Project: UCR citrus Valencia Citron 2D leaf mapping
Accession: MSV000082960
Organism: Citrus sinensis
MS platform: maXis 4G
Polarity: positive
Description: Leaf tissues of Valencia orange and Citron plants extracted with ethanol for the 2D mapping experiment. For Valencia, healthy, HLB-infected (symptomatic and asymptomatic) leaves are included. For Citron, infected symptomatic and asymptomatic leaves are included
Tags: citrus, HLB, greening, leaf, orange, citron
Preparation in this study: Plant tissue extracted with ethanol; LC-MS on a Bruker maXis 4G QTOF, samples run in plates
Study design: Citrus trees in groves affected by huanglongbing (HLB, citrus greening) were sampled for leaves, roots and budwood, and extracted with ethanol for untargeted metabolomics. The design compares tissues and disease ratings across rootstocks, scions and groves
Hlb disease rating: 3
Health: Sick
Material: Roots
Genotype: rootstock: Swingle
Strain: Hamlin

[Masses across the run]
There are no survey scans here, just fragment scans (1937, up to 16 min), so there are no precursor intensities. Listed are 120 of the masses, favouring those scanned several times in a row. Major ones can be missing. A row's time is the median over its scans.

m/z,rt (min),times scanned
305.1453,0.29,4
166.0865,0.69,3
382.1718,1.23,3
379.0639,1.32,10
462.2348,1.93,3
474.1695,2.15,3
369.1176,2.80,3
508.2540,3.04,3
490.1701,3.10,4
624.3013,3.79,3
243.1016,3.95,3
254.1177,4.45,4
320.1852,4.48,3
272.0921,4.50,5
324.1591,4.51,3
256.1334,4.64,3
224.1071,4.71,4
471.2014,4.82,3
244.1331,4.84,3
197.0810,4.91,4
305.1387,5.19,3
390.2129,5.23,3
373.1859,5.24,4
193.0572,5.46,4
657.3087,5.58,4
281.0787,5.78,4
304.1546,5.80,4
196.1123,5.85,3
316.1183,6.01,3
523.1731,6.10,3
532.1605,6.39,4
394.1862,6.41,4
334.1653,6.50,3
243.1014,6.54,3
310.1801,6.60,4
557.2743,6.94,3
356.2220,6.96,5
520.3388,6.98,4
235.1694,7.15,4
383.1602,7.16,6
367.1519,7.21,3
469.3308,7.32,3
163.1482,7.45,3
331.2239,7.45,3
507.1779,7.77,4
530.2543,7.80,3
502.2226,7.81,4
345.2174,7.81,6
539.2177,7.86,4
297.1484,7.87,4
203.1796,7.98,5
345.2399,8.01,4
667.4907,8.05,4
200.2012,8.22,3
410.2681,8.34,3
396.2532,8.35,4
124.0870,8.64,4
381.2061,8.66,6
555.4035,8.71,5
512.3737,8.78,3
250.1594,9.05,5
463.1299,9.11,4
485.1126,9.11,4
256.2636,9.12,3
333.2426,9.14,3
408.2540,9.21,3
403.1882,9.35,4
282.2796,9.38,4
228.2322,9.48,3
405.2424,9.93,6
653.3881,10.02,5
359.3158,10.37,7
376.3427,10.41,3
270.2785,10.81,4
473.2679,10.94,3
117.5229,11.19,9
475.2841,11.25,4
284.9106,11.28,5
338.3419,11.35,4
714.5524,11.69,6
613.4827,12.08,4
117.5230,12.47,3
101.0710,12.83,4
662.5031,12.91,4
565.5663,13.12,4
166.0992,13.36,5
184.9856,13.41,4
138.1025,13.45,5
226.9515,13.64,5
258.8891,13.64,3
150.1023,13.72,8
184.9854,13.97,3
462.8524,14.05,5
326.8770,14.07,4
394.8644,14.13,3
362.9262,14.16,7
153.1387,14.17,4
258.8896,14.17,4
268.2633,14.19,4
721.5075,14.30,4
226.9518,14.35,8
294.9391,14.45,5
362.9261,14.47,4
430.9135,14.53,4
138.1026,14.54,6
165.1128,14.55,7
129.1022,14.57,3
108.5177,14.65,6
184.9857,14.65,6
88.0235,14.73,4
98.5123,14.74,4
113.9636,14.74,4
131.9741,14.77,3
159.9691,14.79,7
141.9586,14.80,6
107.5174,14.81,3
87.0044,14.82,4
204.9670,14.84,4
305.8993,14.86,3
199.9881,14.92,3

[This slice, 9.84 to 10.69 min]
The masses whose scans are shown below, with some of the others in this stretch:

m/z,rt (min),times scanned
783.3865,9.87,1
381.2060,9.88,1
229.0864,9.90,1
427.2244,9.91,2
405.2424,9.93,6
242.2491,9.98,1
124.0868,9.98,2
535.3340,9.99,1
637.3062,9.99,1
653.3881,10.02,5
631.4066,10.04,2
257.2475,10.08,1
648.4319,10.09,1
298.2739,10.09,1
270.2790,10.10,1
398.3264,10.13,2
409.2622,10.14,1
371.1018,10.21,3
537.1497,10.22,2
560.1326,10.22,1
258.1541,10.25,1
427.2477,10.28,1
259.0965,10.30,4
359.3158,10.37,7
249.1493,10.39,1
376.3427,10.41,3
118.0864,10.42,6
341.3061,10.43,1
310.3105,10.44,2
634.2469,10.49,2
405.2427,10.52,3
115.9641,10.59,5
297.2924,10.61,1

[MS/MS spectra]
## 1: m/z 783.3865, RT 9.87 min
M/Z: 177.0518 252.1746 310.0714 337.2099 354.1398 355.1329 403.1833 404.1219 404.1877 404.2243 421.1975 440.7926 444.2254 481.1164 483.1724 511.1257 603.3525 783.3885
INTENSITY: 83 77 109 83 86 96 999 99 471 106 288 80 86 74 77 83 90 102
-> Ion formula probably C48H56NaO8+. This ion alone may not settle the call. Much of the strong signal is not assigned to this ion.

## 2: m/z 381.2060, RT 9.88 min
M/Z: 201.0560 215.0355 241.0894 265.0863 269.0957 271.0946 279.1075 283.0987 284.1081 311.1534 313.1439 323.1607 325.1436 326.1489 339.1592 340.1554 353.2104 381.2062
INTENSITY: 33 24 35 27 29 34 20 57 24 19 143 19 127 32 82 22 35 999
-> [M+H]+ of C24H28O4; best candidate, uncertain: Clausarin, C=CC(C)(C)c1cc2c(O)c3c(c(C(C)(C)C=C)c2oc1=O)OC(C)(C)C=C3. Confidence 0.52.
Peak assignments: 201.0560 = C12H9O3+; 215.0355 = C12H7O4+; 265.0863 = C17H13O3+; 271.0946 = C16H15O4+; 283.0987 = C17H15O4+; 313.1439 = C19H21O4+; 325.1436 = C20H21O4+; 339.1592 = C21H23O4+; 353.2104 = C23H29O3+; 381.2062 = precursor
Structure candidates for C24H28O4 [M+H]+, most likely first: Clausarin, C=CC(C)(C)c1cc2c(O)c3c(c(C(C)(C)C=C)c2oc1=O)OC(C)(C)C=C3, p=0.52; C=CC(C)(C)c1cc2c3c(c4c(c2oc1=O)C(C)(C)C(C)O4)C=CC(C)(C)O3, p=0.06; Kinocoumarin, C=CC(C)(C)C1=Cc2c(c(C(C)(C)C=C)c3oc(=O)ccc3c2O)OC1(C)C, p=0.04; not listed, p=0.38

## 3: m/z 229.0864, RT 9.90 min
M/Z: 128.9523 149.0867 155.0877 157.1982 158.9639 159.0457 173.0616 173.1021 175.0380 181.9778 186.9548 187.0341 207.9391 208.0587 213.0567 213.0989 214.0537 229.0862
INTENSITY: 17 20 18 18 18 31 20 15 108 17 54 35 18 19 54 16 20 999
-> Ion formula probably C14H13O3+.

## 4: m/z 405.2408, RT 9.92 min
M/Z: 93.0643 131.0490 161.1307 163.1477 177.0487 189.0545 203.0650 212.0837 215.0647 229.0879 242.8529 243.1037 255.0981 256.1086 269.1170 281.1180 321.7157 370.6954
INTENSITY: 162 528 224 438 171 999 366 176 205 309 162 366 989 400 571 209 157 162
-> No confident match or formula.

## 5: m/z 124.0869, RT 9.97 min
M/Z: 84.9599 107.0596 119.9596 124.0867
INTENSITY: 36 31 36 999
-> Likely formula C6H9N3 ([M+H]+, ion C6H10N3+).

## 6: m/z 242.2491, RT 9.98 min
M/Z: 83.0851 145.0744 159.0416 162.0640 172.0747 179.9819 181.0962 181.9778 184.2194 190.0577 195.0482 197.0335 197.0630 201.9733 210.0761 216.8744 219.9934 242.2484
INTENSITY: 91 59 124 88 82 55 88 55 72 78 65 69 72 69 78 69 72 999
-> Ion formula probably C15H32NO+. This scan alone may not settle the call.

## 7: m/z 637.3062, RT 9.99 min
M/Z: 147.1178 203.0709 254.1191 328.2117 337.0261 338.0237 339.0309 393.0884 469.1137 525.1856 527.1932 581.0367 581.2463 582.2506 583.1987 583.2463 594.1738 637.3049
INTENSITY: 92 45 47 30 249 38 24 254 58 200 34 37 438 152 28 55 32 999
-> Ion formula probably C33H51O8P2+. Confidence 0.58.
Peak assignments: 147.1178 = C11H15+; 203.0709 = C12H11O3+; 393.0884 = C15H23O8P2+; 469.1137 = C21H27O8P2+; 527.1932 = C25H37O8P2+; 581.2463 = C29H43O8P2+; 637.3049 = precursor
Structure candidates for C33H50O8P2 [M+H]+, most likely first: CC(C)(C)c1ccc(OP2(=O)OCC3(CO2)COP(=O)(Oc2ccc(C(C)(C)C)cc2C(C)(C)C)OC3)c(C(C)(C)C)c1, p=0.47; not listed, p=0.53

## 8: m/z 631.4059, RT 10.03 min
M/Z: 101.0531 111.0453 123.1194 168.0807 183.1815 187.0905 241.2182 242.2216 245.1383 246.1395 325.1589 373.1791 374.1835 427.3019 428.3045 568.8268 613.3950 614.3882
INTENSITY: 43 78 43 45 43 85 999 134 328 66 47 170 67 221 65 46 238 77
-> Likely formula C33H58O11 ([M+H]+, ion C33H59O11+). This ion alone may not settle the call. Confidence 0.85.
Peak assignments: 111.0453 = C6H7O2+; 241.2182 = C15H29O2+; 245.1383 = C12H21O5+; 325.1589 = C24H21O+; 427.3019 = C24H43O6+; 613.3950 = C33H57O10+

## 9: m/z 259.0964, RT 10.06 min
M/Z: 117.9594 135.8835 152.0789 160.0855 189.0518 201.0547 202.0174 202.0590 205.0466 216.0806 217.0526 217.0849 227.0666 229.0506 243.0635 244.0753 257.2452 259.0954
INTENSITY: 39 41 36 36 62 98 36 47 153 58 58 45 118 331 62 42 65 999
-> Likely formula C15H14O4 ([M+H]+, ion C15H15O4+).

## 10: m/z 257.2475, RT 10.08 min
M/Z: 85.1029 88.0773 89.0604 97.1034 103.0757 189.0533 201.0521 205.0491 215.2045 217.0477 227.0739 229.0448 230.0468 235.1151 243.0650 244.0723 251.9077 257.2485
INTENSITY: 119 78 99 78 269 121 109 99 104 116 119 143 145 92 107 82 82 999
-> Ion formula probably C16H33O2+.

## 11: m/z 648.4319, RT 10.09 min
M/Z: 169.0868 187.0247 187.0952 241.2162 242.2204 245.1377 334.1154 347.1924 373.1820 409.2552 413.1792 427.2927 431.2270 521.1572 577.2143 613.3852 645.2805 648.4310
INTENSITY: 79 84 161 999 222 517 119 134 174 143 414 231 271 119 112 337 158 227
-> Appears at about the same time as scan 8, and the two masses fit one molecule, C33H58O11, as [M+H]+ there and [M+NH4]+ here. That would make the ion C33H62NO11+.
Peak assignments: 169.0868 = C9H13O3+; 187.0247 = C7H7O6+; 187.0952 = C9H15O4+; 241.2162 = C15H29O2+; 245.1377 = C12H21O5+; 334.1154 = C13H20NO9+; 373.1820 = C18H29O8+; 431.2270 = C21H35O9+; 648.4310 = precursor

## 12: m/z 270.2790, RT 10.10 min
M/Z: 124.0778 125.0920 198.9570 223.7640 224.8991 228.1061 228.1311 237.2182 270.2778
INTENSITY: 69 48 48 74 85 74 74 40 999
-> Ion formula probably C17H36NO+. This scan alone may not settle the call.

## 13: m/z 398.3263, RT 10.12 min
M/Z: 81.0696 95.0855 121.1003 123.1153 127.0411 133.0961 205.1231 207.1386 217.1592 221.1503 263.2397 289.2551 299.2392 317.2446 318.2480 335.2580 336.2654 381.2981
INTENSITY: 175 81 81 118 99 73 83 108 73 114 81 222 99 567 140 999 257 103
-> Ion formula probably C23H44NO4+. Confidence 0.69.
Peak assignments: 81.0696 = C6H9+; 95.0855 = C7H11+; 121.1003 = C9H13+; 123.1153 = C9H15+; 205.1231 = C13H17O2+; 207.1386 = C13H19O2+; 217.1592 = C15H21O+; 299.2392 = C21H31O+; 317.2446 = C21H33O2+; 335.2580 = C21H35O3+; 381.2981 = C23H41O4+

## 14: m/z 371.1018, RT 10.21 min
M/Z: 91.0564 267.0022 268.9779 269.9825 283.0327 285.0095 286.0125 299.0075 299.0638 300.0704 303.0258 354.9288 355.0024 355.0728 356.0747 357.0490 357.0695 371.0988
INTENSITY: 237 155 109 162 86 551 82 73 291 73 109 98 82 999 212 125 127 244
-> Reads as siloxane background ion. Confidence 0.95.

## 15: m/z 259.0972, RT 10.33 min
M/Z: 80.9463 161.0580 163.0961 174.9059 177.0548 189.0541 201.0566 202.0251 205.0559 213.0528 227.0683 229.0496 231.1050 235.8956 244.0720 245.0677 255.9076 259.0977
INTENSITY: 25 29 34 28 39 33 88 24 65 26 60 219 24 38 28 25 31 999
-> Composition C15H15O4+; not identified further. Confidence 0.99.
Peak assignments: 177.0548 = C10H9O3+; 189.0541 = C11H9O3+; 213.0528 = C13H9O3+; 227.0683 = C14H11O3+; 229.0496 = C13H9O4+; 259.0977 = precursor
Structure candidates for C15H14O4 [M+H]+, most likely first: Xanthoxyletin, COc1c2c(cc3oc(=O)ccc13)OC(C)(C)C=C2, p=0.24; Alloxanthoxyletin, COc1cc2oc(=O)ccc2c2c1C=CC(C)(C)O2, p=0.10; 4-methoxy-8,8-dimethylpyrano[2,3-f]chromen-2-one, COc1cc(=O)oc2c3c(ccc12)OC(C)(C)C=C3, p=0.08; 5-Methoxyseselin, COc1cc2c(c3oc(=O)ccc13)C=CC(C)(C)O2, p=0.04; not listed, p=0.54

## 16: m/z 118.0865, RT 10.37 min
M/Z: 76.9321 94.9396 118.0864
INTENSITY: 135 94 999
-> Ion formula probably C5H12NO2+.

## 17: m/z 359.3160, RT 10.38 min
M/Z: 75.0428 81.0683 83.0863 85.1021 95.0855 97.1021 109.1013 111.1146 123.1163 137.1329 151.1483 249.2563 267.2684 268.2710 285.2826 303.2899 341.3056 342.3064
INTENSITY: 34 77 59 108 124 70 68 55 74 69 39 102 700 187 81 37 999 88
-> Composition C21H43O4+; not identified further. Confidence 1.00.
Peak assignments: 83.0863 = C6H11+; 85.1021 = C6H13+; 95.0855 = C7H11+; 97.1021 = C7H13+; 109.1013 = C8H13+; 123.1163 = C9H15+; 137.1329 = C10H17+; 249.2563 = C18H33+; 267.2684 = C18H35O+; 341.3056 = C21H41O3+

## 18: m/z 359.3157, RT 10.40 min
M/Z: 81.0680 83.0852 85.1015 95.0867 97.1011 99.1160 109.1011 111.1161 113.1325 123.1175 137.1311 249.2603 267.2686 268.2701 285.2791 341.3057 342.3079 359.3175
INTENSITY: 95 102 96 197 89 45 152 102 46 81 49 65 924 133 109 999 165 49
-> C21H42O4, [M+H]+: MG 18:0 or an isomer (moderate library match). The spectrum gives chain length, not branching or attachment site.
Peak assignments: 83.0852 = C6H11+; 85.1015 = C6H13+; 95.0867 = C7H11+; 97.1011 = C7H13+; 99.1160 = C7H15+; 109.1011 = C8H13+; 111.1161 = C8H15+; 123.1175 = C9H15+; 137.1311 = C10H17+; 267.2686 = C18H35O+; 285.2791 = C18H37O2+; 341.3057 = C21H41O3+; 359.3175 = precursor

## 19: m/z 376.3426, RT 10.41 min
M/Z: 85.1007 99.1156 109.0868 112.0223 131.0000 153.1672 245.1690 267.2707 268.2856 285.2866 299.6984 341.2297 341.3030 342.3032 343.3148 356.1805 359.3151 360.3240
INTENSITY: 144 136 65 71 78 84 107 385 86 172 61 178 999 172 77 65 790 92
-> Elutes with scan 18, and together they fit one molecule, C21H42O4, as [M+H]+ there and [M+NH4]+ here. A weak lead: MG 18:0, C21H42O4, [M+NH4]+. Confidence 0.58.
Peak assignments: 85.1007 = C6H13+; 99.1156 = C7H15+; 341.3030 = C21H41O3+; 359.3151 = C21H43O4+

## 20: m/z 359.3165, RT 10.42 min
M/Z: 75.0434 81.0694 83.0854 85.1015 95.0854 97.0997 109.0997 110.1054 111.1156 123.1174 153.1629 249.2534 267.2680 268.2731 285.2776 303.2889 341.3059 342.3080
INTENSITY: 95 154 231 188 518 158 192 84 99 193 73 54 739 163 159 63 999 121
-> C21H42O4, [M+H]+: MG 18:0 or an isomer (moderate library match).
Peak assignments: 75.0434 = C3H7O2+; 81.0694 = C6H9+; 83.0854 = C6H11+; 85.1015 = C6H13+; 95.0854 = C7H11+; 97.0997 = C7H13+; 109.0997 = C8H13+; 111.1156 = C8H15+; 123.1174 = C9H15+; 267.2680 = C18H35O+; 285.2776 = C18H37O2+; 341.3059 = C21H41O3+

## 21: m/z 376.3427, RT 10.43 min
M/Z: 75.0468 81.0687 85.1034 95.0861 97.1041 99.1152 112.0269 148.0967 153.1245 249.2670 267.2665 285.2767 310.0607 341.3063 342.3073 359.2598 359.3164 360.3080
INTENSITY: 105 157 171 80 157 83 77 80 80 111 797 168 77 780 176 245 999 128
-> Appears at about the same time as scan 18, and together they fit one molecule, C21H42O4, as [M+H]+ there and [M+NH4]+ here. That would make the ion C21H46NO4+.
Peak assignments: 81.0687 = C6H9+; 95.0861 = C7H11+; 267.2665 = C18H35O+; 285.2767 = C18H37O2+; 341.3063 = C21H41O3+; 359.3164 = C21H43O4+; 360.3080 = C20H42NO4+

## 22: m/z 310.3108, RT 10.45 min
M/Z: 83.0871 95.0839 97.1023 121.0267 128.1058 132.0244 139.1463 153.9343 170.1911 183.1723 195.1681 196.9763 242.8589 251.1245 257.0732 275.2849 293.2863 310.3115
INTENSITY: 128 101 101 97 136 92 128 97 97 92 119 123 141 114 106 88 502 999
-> Likely formula C20H39NO ([M+H]+, ion C20H40NO+).

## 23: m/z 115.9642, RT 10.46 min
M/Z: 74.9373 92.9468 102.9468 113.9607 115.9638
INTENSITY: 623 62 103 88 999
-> Reads as inorganic or metal-containing ion. This scan alone may not settle the call. Confidence 0.78.

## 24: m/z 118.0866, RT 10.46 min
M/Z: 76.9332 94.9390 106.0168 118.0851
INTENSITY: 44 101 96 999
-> Ion formula probably C5H12NO2+.

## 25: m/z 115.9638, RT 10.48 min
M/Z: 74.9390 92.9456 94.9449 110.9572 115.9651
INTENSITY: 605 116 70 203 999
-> Reads as inorganic or metal-containing ion. This scan alone may not settle the call. Confidence 0.78.

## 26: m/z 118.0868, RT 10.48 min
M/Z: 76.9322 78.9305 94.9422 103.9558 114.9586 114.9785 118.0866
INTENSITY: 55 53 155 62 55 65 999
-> Ion formula probably C5H12NO2+.

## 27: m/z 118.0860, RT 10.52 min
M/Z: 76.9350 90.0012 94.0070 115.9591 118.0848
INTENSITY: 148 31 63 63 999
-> Composition C5H12NO2+; not identified further.

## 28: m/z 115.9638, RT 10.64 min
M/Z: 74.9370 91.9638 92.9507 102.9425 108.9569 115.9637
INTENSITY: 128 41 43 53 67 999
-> Reads as inorganic or metal-containing ion. This scan alone may not settle the call. Confidence 0.76.

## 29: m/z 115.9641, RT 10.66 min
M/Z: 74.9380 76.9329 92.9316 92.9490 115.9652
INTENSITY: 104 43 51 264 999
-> Reads as inorganic or metal-containing ion. This scan alone may not settle the call. Confidence 0.76.

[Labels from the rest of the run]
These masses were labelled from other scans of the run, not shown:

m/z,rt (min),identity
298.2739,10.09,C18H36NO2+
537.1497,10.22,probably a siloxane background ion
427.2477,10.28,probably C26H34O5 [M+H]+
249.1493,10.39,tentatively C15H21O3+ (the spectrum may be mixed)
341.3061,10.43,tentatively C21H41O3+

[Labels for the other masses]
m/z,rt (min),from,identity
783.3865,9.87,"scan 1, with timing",probably [2M+Na]+ of the molecule that gives 381.2060 (tentatively Clausarin)
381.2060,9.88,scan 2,"tentatively Clausarin, C24H28O4 [M+H]+"
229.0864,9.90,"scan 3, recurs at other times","tentatively C14H13O3+ (perhaps background, or a peak's tail)"
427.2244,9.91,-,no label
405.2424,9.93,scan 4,no label
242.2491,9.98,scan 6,tentatively C15H32NO+
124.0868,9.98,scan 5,probably C6H9N3 [M+H]+
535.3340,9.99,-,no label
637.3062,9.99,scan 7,tentatively C33H51O8P2+
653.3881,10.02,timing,probably [M+Na]+ of the molecule that gives 631.4066 (C33H58O11)
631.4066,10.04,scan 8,probably C33H58O11 [M+H]+
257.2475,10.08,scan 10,tentatively C16H33O2+
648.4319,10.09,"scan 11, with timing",probably [M+NH4]+ of the molecule that gives 631.4066 (C33H58O11)
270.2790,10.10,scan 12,tentatively C17H36NO+
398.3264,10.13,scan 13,tentatively C23H44NO4+
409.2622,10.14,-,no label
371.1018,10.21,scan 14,probably a siloxane background ion
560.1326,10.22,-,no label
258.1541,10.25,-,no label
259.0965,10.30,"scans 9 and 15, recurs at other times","probably C15H14O4 [M+H]+ (perhaps background, or a peak's tail)"
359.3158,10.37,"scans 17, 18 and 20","tentatively MG 18:0 or an isomer, C21H42O4 [M+H]+"
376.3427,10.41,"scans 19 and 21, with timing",probably [M+NH4]+ of the molecule that gives 359.3158 (tentatively MG 18:0 or an isomer)
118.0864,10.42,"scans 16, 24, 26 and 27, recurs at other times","tentatively C5H12NO2+ (perhaps background, or a peak's tail)"
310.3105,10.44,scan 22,probably C20H39NO [M+H]+
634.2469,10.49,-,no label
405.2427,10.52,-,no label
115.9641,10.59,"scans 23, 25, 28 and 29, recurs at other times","probably an inorganic or metal-containing ion (perhaps background, or a peak's tail)"
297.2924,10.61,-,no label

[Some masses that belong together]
- At 9.88 min, 2 masses probably come from one molecule, tentatively Clausarin (C24H28O4): 381.2060 [M+H]+ and 783.3865 [2M+Na]+.
- At 10.04 min, 3 masses probably come from one molecule, C33H58O11: 631.4066 [M+H]+, 653.3881 [M+Na]+ and 648.4319 [M+NH4]+.
- At 10.37 min, 2 masses probably come from one molecule, tentatively MG 18:0 or an isomer (C21H42O4): 359.3158 [M+H]+ and 376.3427 [M+NH4]+.